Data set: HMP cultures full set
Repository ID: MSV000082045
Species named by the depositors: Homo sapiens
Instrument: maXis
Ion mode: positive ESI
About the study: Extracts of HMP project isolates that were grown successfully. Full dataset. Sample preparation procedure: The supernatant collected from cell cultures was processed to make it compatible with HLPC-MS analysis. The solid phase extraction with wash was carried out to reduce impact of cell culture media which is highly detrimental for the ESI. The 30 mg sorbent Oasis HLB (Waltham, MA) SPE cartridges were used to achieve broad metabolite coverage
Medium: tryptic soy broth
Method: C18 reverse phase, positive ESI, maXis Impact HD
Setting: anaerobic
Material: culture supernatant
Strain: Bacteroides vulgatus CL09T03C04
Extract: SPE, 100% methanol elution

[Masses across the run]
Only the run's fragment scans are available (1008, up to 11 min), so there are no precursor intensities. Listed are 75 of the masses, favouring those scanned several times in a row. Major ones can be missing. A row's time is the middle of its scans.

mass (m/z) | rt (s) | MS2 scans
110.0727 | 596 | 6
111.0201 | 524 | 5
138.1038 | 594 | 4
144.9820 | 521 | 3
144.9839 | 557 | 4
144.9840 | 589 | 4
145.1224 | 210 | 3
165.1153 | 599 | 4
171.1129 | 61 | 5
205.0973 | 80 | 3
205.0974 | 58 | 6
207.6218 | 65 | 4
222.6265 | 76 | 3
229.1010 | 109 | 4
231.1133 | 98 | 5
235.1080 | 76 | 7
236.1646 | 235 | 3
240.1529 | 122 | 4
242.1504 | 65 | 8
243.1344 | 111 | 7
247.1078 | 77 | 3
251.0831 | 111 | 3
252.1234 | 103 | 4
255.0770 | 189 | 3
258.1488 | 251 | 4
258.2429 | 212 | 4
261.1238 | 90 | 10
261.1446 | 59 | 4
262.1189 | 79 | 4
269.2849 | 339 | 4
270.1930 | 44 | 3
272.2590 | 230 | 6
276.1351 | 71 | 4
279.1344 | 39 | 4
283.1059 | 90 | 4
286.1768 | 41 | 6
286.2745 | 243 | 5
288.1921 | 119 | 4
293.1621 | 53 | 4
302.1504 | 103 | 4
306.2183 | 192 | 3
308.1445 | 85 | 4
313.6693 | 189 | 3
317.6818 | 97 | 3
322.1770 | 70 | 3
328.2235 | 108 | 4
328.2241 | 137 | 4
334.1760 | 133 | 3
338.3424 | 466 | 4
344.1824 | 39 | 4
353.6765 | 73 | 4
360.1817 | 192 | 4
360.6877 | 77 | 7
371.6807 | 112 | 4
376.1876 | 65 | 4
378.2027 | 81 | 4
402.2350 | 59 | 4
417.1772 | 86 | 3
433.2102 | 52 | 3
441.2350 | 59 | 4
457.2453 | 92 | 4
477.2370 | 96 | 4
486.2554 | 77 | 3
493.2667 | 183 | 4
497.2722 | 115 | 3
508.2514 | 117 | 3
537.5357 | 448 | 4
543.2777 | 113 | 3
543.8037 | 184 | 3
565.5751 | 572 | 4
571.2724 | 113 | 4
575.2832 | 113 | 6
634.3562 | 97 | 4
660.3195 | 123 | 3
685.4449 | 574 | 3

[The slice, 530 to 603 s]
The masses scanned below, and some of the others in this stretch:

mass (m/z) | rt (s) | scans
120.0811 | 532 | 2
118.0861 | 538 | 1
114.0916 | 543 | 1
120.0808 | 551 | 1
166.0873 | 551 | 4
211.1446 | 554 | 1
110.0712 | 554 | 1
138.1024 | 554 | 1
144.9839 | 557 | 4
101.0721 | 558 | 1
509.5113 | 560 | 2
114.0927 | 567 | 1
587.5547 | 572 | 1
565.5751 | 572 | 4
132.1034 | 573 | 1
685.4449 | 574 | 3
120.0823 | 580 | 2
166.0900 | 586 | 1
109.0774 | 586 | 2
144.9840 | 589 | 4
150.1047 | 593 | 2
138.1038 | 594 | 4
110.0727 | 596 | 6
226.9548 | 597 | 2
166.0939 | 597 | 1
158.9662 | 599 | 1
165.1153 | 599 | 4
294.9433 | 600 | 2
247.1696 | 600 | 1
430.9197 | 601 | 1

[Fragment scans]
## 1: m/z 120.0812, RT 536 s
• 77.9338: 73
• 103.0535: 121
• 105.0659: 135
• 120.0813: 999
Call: Ion formula probably C8H10N+.

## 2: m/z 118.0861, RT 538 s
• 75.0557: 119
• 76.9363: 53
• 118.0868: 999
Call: Ion formula probably C5H12NO2+. A better scan would help confirm this.

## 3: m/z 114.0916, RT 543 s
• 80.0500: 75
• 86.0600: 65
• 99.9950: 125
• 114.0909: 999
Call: C6H12NO+; most likely C6H11NO as [M+H]+. No structure assigned.
Assigned peaks:
  114.0909 precursor
  86.0600 C4H8NO+ loss of C2H4
  80.0500 C5H6N+
Ranked candidates for C6H11NO [M+H]+:
  1-Ethyl-2-pyrrolidinone, CCN1CCCC1=O: 0.42
  ethyl (E)-but-2-enimidate, CC=CC(=N)OCC: 0.05
  3-ethyl-2-methylidene-1,3-oxazolidine, C=C1OCCN1CC: 0.04
  something else: 0.49

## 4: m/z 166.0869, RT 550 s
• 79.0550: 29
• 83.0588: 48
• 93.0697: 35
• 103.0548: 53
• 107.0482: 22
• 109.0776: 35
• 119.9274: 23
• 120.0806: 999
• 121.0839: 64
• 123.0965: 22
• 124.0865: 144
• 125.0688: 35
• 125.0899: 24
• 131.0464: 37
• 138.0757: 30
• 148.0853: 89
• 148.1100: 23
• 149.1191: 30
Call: [M+H]+ of C9H11NO2, probably Phenylalanine, NC(Cc1ccccc1)C(=O)O. Class: Carboxylic acids and derivatives.
Assigned peaks:
  120.0806 C8H10N+ phenylalanine immonium
  103.0548 C8H7+ loss of CH5NO2
Ranked candidates for C9H11NO2 [M+H]+:
  Phenylalanine, NC(Cc1ccccc1)C(=O)O: 0.88
  something else: 0.12

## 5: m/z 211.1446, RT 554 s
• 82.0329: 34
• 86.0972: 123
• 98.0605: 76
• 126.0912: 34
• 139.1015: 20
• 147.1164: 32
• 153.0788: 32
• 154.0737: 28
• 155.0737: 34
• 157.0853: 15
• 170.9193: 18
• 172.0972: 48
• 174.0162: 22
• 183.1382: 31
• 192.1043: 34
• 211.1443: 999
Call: C11H19N2O2+; most likely C11H18N2O2 as [M+H]+. No structure assigned.
Assigned peaks:
  211.1443 precursor
  154.0737 C7H10N2O2+•
  153.0788 C8H11NO2+•
  126.0912 C7H12NO+ loss of C4H7NO
  98.0605 C5H8NO+
  86.0972 C5H12N+

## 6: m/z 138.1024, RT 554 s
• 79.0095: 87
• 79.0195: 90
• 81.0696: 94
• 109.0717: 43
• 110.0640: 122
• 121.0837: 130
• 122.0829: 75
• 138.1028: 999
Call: Ion formula probably C7H12N3+.

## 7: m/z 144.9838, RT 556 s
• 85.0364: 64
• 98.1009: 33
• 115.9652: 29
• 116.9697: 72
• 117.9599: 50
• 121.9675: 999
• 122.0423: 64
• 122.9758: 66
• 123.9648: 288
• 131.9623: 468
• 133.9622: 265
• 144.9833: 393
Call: Ion formula probably C5H2N2NaS+. A better scan would help confirm this. Some main peaks are unassigned, so the spectrum may be mixed.

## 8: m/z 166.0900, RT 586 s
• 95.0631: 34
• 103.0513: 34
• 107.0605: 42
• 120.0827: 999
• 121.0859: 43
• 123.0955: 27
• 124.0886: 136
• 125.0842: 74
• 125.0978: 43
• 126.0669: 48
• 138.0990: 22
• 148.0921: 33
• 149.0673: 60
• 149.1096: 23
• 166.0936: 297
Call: Ion formula probably C6H16NO2S+. A better scan would help confirm this.
Assigned peaks:
  120.0827 C5H14NS+ loss of CH2O2

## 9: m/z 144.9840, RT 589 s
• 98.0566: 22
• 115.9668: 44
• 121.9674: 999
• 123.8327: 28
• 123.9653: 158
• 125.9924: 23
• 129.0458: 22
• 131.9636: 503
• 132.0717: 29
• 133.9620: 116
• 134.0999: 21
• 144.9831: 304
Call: Ion formula probably C5H2N2NaS+. A better scan would help confirm this. Some main peaks are unassigned, so the spectrum may be mixed.

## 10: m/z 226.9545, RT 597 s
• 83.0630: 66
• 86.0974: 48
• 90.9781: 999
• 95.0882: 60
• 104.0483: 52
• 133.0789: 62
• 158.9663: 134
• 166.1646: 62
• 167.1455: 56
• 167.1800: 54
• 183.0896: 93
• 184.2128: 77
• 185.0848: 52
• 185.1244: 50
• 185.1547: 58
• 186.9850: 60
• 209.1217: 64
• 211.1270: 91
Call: Reads as salt cluster ion. A better scan would help confirm this.

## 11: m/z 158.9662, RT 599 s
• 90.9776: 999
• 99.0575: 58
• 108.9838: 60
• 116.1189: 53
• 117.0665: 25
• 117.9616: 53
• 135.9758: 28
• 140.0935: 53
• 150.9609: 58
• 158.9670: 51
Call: Reads as salt cluster ion.

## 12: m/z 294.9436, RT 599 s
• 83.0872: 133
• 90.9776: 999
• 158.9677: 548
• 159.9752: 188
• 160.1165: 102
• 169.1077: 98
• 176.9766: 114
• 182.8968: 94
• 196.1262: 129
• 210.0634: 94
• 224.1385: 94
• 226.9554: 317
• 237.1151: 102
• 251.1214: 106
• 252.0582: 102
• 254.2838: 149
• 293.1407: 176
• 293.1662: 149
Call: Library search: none. No confident formula.

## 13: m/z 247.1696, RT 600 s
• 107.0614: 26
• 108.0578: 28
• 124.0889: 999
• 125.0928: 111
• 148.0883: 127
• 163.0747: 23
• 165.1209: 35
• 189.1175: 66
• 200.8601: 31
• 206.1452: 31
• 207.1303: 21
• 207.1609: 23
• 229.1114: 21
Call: Ion formula probably C16H23O2+. A better scan would help confirm this.
Assigned peaks:
  148.0883 C10H12O+•

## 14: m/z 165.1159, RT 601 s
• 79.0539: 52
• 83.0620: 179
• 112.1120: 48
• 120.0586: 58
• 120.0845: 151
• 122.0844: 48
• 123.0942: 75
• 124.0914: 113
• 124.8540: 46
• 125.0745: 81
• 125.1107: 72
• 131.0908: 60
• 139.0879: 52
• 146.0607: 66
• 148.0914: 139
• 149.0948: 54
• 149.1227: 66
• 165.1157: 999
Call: Possibly a dimer of the ion at 83.0620. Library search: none. No confident formula. Losses from the precursor: C2H7N to 120.0586. By mass alone: 112.1120 C7H14N+.

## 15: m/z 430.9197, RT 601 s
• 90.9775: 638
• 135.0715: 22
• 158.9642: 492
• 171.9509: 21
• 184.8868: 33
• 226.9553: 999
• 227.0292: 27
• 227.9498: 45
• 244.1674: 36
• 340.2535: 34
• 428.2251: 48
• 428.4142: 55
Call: Reads as inorganic or metal-containing ion.

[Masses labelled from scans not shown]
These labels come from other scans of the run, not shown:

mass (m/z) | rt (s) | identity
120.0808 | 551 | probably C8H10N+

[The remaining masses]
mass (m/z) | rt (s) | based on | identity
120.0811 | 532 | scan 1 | tentatively C8H10N+
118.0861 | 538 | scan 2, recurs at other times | tentatively C5H12NO2+ (perhaps background, or a peak's tail)
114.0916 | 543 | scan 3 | probably C6H11NO [M+H]+
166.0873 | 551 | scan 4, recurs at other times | likely Phenylalanine, C9H11NO2 [M+H]+ (perhaps background, or a peak's tail)
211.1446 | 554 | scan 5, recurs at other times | probably C11H18N2O2 [M+H]+ (perhaps background, or a peak's tail)
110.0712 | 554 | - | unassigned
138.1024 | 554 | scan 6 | tentatively C7H12N3+
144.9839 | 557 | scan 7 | tentatively C5H2N2NaS+ (the spectrum may be mixed)
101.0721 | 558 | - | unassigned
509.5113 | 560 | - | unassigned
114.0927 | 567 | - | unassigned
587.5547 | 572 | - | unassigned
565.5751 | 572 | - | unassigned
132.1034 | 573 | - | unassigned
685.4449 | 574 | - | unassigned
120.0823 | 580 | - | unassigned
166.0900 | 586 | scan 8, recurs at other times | tentatively C6H16NO2S+ (perhaps background, or a peak's tail)
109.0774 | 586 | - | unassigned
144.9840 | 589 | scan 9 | tentatively C5H2N2NaS+ (the spectrum may be mixed)
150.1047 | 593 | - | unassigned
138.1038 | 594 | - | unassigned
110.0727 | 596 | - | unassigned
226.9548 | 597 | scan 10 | probably a salt cluster ion
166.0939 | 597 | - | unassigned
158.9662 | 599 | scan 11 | probably a salt cluster ion
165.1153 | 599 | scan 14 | unassigned
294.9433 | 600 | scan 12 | unassigned
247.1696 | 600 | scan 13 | tentatively C16H23O2+
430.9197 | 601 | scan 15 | probably an inorganic or metal-containing ion